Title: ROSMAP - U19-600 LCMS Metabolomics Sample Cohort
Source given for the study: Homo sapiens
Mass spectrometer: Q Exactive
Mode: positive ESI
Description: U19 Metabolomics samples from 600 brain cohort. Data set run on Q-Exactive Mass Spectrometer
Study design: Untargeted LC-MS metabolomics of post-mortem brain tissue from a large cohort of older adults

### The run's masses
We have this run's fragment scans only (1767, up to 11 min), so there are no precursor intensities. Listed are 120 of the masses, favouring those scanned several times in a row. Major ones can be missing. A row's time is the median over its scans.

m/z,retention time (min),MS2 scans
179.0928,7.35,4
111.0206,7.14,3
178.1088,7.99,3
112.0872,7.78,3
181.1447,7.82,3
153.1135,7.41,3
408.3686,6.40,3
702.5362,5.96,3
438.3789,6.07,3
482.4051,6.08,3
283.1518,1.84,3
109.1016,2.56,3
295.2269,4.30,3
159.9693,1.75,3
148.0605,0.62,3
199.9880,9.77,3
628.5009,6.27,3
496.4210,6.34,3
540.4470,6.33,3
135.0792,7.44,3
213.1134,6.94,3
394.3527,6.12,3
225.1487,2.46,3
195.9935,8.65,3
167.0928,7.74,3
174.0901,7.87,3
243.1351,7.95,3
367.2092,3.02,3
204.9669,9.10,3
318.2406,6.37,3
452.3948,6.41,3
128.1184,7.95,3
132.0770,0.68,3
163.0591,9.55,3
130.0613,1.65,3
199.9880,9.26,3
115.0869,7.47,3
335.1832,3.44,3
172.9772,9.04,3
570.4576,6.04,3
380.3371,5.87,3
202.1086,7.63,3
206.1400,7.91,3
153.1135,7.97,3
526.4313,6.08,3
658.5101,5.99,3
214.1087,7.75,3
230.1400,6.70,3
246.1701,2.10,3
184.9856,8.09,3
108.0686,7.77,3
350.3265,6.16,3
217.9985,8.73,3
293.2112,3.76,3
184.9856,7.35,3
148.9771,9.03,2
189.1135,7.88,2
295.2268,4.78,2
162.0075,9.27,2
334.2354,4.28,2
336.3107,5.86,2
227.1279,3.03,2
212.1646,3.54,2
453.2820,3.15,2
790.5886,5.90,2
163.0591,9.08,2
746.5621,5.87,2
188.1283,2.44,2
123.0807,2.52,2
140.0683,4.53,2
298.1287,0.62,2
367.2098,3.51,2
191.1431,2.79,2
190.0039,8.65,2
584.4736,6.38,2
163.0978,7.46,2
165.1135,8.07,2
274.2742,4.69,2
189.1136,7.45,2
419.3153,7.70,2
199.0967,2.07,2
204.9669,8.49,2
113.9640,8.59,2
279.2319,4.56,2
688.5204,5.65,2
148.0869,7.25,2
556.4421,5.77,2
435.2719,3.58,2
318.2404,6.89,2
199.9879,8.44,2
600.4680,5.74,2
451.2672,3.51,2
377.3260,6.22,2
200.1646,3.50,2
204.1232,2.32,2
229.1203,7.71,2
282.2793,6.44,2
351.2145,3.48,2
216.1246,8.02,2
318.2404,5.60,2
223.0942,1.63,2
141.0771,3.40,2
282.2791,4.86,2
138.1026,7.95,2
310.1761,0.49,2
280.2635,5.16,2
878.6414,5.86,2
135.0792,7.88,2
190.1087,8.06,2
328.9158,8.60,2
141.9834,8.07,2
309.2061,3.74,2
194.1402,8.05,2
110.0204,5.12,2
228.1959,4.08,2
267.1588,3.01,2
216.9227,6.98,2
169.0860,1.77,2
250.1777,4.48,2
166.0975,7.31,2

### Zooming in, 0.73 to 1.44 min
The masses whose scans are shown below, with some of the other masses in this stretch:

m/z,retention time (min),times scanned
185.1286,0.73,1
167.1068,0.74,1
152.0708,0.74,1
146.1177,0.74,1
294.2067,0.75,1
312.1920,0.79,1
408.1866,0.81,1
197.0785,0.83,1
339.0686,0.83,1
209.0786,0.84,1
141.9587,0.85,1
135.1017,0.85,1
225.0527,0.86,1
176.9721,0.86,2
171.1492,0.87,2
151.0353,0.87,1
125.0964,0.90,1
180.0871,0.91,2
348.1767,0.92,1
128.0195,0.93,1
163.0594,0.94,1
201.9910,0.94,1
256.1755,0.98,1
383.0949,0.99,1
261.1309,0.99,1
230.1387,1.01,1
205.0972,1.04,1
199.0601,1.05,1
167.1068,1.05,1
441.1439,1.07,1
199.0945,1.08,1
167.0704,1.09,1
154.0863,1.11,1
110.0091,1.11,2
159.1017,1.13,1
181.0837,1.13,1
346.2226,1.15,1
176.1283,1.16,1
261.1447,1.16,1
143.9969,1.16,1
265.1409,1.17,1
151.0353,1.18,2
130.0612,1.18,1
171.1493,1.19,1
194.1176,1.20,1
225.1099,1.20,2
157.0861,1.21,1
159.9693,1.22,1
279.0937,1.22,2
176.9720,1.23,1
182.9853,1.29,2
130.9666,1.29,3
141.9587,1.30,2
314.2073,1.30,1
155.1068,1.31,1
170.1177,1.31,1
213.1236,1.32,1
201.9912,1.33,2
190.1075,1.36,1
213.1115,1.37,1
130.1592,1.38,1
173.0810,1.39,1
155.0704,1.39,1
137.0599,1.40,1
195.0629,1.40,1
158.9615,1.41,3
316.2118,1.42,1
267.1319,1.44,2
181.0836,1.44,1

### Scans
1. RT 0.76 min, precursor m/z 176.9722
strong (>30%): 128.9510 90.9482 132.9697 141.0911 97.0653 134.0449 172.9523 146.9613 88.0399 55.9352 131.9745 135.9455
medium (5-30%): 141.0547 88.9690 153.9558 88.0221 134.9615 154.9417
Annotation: Reads as inorganic or metal-containing ion.

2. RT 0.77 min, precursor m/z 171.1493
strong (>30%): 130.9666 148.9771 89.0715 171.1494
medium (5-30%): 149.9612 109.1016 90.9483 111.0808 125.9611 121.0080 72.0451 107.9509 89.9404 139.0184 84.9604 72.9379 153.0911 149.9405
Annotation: Tentative composition C9H19N2O+. Much of the strong signal is not assigned to this ion.

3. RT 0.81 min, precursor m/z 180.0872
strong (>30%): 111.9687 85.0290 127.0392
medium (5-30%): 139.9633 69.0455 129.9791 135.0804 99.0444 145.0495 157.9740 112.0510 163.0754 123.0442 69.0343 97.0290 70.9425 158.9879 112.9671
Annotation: C6H14NO5+; most likely C6H10O5 as [M+NH4]+. No structure assigned. Much of the strong signal is not assigned to this ion.

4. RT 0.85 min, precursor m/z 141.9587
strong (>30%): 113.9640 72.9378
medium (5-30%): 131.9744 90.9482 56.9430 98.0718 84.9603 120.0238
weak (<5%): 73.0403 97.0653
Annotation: Reads as inorganic or metal-containing ion.

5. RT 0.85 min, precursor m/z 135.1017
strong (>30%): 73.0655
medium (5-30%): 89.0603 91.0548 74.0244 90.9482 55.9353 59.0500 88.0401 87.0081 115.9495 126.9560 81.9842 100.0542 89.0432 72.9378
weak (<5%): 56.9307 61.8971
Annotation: [M+H]+ of C6H14O3, probably 2-(2-Ethoxyethoxy)ethanol, CCOCCOCCO. Class: Organooxygen compounds.
Possible structures for C6H14O3 [M+H]+ (probability): 80% 2-(2-Ethoxyethoxy)ethanol, CCOCCOCCO; 20% other
Peak formulas, by exact mass: 89.0603: C4H9O2+ (loss of C2H6O); 73.0655: C4H9O+ from *CCOCC; 59.0500: C3H7O+ (loss of C3H8O2)

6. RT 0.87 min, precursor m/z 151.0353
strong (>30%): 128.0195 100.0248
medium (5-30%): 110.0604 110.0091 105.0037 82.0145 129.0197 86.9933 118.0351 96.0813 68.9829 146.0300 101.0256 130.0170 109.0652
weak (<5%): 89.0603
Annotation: Reads as magnesium adduct ion (MgC5H7N2O2+).

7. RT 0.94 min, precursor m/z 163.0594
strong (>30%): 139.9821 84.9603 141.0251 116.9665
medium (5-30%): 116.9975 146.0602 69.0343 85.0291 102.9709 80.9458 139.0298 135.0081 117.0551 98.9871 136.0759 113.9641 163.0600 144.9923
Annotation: Neutral losses: CH2O2 to 117.0551. Small ions: 117.0551 C5H9O3+, 85.0291 C4H5O2+.

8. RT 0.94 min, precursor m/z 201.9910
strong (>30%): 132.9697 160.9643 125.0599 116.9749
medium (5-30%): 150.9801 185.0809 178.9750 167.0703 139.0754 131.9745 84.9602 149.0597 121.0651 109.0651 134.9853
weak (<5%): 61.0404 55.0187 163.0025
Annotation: Reads as inorganic or metal-containing ion.

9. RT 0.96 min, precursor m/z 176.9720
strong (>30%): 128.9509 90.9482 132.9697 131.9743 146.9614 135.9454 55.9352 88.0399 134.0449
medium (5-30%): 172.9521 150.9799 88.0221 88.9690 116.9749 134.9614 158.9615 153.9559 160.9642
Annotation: Reads as inorganic or metal-containing ion.

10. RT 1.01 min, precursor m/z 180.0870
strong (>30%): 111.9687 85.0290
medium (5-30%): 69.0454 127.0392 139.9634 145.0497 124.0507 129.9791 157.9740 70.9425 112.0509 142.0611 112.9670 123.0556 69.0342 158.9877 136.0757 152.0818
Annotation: The ion is C6H14NO5+. This scan alone may not settle the call. Much of the strong signal is not assigned to this ion.

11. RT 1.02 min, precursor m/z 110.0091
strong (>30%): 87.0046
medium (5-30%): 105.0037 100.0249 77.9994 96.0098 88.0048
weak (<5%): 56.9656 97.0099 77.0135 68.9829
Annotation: Reads as magnesium adduct ion (MgC3H4NO2+).

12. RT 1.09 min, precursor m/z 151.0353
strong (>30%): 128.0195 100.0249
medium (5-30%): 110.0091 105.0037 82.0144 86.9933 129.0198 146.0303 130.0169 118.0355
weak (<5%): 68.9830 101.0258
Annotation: Reads as magnesium adduct ion (MgC5H7N2O2+).

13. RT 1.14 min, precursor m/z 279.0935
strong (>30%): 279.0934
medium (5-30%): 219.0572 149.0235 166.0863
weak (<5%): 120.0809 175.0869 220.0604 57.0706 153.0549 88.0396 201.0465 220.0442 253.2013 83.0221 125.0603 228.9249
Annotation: Neutral losses: C6H6 to 201.0465. Small ions: 153.0549 C8H9O3+, 120.0809 C8H10N+, 88.0396 C3H6NO2+. Possible markers: 120.0809 (phenylalanine immonium).

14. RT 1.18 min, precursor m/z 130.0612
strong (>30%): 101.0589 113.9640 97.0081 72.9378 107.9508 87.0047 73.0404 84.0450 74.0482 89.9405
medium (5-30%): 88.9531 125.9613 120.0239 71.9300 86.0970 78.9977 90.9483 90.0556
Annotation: Small ions: 84.0450 C4H6NO+. Possible markers: 84.0450 (glutamate or glutamine fragment).

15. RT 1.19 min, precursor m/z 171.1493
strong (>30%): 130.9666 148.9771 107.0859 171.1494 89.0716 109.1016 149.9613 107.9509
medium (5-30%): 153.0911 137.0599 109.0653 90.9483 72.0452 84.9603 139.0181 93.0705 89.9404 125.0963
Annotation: Tentative composition C9H19N2O+. Much of the strong signal is not assigned to this ion.

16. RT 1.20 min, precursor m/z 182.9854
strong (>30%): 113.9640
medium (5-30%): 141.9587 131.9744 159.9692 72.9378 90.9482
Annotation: Reads as inorganic or metal-containing ion.

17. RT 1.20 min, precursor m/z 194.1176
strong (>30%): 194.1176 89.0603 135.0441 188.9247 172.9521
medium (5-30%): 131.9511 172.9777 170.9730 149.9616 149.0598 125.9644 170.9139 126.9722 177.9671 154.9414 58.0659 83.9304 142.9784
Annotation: C11H16NO2+; most likely C11H15NO2 as [M+H]+. No structure assigned. Much of the strong signal is not assigned to this ion.

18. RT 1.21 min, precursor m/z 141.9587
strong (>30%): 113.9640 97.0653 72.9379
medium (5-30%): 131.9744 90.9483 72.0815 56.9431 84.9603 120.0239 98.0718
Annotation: Reads as iron adduct ion (FeC3H4NO2+).

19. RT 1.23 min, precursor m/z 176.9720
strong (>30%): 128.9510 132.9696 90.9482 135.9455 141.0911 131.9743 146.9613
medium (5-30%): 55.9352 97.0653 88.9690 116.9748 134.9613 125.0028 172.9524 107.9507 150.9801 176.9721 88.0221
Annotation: Reads as inorganic or metal-containing ion.

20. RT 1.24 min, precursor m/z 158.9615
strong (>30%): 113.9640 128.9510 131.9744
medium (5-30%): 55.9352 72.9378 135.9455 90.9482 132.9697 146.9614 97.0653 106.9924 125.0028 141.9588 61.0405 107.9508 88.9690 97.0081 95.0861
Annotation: Reads as salt cluster ion.

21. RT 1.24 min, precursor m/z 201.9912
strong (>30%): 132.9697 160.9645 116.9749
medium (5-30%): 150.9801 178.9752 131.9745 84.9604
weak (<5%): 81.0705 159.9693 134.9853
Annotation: Reads as inorganic or metal-containing ion.

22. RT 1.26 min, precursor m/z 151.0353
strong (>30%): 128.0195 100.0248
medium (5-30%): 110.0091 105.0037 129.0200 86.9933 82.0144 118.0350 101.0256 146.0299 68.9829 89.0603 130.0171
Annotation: Reads as magnesium adduct ion (MgC5H7N2O2+).

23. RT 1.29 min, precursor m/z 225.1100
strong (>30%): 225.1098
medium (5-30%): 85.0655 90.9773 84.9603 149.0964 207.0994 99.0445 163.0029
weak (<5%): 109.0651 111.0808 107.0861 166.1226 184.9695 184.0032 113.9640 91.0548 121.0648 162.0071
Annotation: C10H18NaO4+; most likely C10H18O4 as [M+Na]+. No structure assigned. This scan alone may not settle the call.
Peak formulas, by exact mass: 225.1098: C10H18NaO4+ (precursor); 207.0994: C10H16NaO3+ (loss of H2O); 149.0964: C10H13O+; 121.0648: C8H9O+; 111.0808: C7H11O+ (loss of C3H7NaO3); 109.0651: C7H9O+; 107.0861: C8H11+; 99.0445: C5H7O2+ (loss of C5H11NaO2); 91.0548: C7H7+; 85.0655: C5H9O+ (loss of C5H9NaO3)

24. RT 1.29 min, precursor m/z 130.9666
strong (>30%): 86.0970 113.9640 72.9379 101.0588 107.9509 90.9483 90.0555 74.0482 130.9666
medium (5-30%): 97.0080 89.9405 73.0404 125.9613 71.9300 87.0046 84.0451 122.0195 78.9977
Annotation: Reads as iron adduct ion (FeC2H5NO2+).

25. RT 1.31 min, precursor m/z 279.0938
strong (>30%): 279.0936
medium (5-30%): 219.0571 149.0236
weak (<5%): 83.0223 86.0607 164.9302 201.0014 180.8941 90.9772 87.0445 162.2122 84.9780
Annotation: The ion is C18H16OP+.

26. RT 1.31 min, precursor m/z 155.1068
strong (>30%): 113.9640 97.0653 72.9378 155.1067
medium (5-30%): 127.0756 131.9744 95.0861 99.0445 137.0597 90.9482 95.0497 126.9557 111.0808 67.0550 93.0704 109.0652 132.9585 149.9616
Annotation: C9H15O2+; most likely C9H14O2 as [M+H]+. No structure assigned. Much of the strong signal is not assigned to this ion.

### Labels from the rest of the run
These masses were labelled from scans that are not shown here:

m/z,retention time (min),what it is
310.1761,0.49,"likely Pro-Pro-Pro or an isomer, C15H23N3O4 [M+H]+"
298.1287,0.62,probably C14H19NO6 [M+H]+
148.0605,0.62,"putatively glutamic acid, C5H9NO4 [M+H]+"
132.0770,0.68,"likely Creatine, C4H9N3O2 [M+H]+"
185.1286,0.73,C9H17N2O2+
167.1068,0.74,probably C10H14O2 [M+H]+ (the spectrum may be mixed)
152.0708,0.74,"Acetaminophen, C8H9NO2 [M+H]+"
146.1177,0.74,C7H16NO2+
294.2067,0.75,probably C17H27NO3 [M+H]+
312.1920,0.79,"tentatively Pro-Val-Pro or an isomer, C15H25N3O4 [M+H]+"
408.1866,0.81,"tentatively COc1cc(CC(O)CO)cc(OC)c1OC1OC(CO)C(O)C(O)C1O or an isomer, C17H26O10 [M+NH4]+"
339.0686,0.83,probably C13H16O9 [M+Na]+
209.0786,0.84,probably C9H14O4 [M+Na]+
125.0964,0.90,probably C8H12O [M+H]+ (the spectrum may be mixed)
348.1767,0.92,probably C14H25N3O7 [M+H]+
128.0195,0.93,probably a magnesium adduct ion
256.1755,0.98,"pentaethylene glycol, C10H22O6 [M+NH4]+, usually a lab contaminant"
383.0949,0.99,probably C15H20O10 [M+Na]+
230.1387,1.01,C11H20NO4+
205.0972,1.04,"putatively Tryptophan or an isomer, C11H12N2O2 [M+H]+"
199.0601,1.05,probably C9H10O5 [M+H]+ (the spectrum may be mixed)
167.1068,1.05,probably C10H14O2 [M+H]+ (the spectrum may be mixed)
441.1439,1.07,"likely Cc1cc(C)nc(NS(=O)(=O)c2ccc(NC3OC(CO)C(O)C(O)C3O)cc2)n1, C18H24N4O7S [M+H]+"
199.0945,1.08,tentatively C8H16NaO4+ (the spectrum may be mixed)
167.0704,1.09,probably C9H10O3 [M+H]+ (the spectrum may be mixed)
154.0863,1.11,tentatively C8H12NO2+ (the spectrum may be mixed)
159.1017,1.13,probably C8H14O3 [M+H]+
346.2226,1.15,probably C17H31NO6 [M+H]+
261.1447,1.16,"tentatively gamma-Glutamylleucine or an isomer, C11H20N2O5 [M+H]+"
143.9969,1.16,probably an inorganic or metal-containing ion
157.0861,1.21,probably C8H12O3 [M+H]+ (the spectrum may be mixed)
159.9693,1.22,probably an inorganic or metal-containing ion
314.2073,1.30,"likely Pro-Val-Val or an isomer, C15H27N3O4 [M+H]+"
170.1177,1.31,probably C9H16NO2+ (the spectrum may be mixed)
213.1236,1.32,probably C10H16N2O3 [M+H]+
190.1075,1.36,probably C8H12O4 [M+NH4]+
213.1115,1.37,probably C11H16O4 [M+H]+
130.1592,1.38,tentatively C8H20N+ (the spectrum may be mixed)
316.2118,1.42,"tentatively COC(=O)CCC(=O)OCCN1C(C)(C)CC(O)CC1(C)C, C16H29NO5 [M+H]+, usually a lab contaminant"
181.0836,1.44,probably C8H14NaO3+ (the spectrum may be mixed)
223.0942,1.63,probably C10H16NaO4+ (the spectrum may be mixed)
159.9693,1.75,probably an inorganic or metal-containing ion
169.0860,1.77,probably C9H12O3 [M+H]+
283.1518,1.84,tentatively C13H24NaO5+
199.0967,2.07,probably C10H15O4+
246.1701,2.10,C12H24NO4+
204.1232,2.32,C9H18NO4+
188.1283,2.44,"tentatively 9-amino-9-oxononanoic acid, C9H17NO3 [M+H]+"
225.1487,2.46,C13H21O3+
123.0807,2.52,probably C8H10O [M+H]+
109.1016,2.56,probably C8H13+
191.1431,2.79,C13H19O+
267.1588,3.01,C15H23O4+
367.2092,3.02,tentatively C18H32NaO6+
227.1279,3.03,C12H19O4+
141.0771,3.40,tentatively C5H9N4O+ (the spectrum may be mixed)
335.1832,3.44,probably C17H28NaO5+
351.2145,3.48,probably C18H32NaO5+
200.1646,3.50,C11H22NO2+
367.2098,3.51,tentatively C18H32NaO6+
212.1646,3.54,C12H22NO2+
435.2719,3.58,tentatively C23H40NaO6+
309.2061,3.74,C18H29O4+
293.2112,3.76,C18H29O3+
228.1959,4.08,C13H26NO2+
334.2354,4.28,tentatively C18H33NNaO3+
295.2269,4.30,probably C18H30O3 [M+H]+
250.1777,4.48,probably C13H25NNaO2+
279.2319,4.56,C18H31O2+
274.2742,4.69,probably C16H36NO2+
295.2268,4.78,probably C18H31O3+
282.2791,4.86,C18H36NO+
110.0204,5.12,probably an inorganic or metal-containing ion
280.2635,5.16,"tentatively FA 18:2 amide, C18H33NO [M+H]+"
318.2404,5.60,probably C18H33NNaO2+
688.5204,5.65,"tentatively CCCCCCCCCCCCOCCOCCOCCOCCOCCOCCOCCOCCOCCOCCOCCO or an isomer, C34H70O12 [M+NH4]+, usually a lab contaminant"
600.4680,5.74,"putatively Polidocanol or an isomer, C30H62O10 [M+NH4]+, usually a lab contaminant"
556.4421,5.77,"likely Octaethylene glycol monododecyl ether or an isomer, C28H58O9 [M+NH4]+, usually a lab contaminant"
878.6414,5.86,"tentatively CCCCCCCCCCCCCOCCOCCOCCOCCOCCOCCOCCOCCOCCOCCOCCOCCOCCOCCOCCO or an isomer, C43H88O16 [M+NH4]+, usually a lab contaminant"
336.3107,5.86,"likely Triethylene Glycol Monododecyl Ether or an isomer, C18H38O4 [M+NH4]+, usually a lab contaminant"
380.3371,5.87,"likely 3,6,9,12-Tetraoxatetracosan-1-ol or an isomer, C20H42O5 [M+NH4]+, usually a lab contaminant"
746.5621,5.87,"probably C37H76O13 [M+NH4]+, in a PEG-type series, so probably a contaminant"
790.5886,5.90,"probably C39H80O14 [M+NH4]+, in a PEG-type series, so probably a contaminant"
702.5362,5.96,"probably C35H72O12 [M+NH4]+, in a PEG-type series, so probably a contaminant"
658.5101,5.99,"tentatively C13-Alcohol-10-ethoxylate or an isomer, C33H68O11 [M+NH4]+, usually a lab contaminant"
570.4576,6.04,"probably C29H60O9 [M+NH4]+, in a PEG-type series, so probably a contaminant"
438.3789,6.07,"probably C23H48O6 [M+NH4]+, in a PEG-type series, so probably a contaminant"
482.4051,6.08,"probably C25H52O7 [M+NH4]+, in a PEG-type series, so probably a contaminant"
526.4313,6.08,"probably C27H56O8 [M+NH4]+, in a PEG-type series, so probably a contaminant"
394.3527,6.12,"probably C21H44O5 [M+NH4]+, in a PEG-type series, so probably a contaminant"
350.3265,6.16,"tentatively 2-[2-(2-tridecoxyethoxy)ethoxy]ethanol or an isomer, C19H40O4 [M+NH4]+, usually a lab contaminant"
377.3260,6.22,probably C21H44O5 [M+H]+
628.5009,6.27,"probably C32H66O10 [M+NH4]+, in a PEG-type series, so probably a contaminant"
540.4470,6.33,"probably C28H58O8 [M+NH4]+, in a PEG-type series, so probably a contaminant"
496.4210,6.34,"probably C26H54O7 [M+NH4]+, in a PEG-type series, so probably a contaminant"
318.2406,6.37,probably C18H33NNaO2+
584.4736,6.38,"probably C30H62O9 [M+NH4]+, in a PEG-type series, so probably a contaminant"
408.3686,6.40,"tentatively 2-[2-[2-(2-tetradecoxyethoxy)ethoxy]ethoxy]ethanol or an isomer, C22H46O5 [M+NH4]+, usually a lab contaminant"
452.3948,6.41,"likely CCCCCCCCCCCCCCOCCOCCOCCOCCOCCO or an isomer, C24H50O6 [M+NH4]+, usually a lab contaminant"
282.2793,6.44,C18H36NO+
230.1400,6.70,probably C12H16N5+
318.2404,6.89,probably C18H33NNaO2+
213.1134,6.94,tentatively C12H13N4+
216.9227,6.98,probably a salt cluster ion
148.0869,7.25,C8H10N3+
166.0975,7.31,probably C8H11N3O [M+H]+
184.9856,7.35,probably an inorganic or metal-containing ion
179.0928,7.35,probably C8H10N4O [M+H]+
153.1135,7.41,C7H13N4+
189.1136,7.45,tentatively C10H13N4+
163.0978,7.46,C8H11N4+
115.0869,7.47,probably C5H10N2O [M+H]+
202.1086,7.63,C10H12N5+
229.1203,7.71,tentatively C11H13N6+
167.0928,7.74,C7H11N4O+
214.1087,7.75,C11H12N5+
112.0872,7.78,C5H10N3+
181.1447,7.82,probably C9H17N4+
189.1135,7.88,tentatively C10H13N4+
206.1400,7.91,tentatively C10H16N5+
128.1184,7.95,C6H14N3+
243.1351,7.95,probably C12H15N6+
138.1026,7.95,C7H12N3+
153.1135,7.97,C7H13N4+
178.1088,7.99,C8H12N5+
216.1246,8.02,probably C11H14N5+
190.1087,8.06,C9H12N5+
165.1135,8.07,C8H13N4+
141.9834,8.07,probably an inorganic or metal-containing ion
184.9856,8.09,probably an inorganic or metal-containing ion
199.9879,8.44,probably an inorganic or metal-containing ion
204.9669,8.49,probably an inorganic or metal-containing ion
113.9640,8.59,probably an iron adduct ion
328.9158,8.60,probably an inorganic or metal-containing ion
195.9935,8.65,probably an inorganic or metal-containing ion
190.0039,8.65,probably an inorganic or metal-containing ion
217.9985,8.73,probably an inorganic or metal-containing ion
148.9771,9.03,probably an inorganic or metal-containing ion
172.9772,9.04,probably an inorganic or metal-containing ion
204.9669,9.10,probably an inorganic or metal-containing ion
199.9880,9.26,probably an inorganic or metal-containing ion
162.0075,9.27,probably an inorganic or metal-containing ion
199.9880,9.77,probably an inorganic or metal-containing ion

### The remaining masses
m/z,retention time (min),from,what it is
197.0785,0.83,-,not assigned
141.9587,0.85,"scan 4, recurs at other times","probably an inorganic or metal-containing ion (perhaps background, or a peak's tail)"
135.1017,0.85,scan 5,"likely 2-(2-Ethoxyethoxy)ethanol, C6H14O3 [M+H]+, usually a lab contaminant"
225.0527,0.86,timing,probably [M+K]+ of the molecule that gives 209.0786 (C9H14O4)
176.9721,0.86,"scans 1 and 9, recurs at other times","probably an inorganic or metal-containing ion (perhaps background, or a peak's tail)"
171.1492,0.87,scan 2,tentatively C9H19N2O+ (the spectrum may be mixed)
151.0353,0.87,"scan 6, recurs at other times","probably a magnesium adduct ion (perhaps background, or a peak's tail)"
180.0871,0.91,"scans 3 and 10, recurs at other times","probably C6H10O5 [M+NH4]+ (the spectrum may be mixed) (perhaps background, or a peak's tail)"
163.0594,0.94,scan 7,not assigned
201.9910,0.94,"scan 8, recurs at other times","probably an inorganic or metal-containing ion (perhaps background, or a peak's tail)"
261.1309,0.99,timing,"probably [M+Na]+ of the molecule that gives 256.1755 (pentaethylene glycol), usually a lab contaminant"
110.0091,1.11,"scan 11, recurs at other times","probably a magnesium adduct ion (perhaps background, or a peak's tail)"
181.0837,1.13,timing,probably [M+Na]+ of the molecule that gives 159.1017 (C8H14O3)
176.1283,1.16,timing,probably [M+NH4]+ of the molecule that gives 159.1017 (C8H14O3)
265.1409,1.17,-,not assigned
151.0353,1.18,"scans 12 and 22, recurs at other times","probably a magnesium adduct ion (perhaps background, or a peak's tail)"
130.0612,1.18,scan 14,not assigned
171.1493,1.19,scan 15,tentatively C9H19N2O+ (the spectrum may be mixed)
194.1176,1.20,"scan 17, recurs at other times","probably C11H15NO2 [M+H]+ (the spectrum may be mixed) (perhaps background, or a peak's tail)"
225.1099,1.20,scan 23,probably C10H18O4 [M+Na]+
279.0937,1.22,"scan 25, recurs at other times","probably C18H16OP+ (perhaps background, or a peak's tail)"
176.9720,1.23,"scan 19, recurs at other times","probably an inorganic or metal-containing ion (perhaps background, or a peak's tail)"
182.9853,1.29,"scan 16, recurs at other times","probably an inorganic or metal-containing ion (perhaps background, or a peak's tail)"
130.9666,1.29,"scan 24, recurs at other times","probably an iron adduct ion (perhaps background, or a peak's tail)"
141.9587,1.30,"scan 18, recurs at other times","probably an iron adduct ion (perhaps background, or a peak's tail)"
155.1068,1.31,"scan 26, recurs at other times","probably C9H14O2 [M+H]+ (the spectrum may be mixed) (perhaps background, or a peak's tail)"
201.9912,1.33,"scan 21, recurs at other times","probably an inorganic or metal-containing ion (perhaps background, or a peak's tail)"
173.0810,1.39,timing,probably [M+H]+ of the molecule that gives 190.1075 (C8H12O4)
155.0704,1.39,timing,probably [M+H-H2O]+ of the molecule that gives 190.1075 (C8H12O4)
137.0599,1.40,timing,probably [M+H-2H2O]+ of the molecule that gives 190.1075 (C8H12O4)
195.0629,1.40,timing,probably [M+Na]+ of the molecule that gives 190.1075 (C8H12O4)
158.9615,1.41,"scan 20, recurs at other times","probably a salt cluster ion (perhaps background, or a peak's tail)"
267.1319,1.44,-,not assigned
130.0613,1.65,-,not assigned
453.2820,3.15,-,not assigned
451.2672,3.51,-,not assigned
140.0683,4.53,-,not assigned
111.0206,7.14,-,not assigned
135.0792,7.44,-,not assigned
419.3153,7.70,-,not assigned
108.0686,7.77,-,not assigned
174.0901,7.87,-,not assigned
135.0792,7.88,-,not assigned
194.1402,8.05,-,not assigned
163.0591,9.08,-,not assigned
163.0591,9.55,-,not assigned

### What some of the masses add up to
- At 0.84 min, 2 masses probably come from one molecule, C9H14O4: 209.0786 [M+Na]+ and 225.0527 [M+K]+.
- At 0.98 min, 2 masses probably come from one molecule, pentaethylene glycol (C10H22O6), usually a lab contaminant: 256.1755 [M+NH4]+ and 261.1309 [M+Na]+.
- At 1.13 min, 3 masses probably come from one molecule, C8H14O3: 159.1017 [M+H]+, 181.0837 [M+Na]+ and 176.1283 [M+NH4]+.
- At 1.36 min, 5 masses probably come from one molecule, C8H12O4: 190.1075 [M+NH4]+, 173.0810 [M+H]+, 195.0629 [M+Na]+, 155.0704 [M+H-H2O]+ and 137.0599 [M+H-2H2O]+.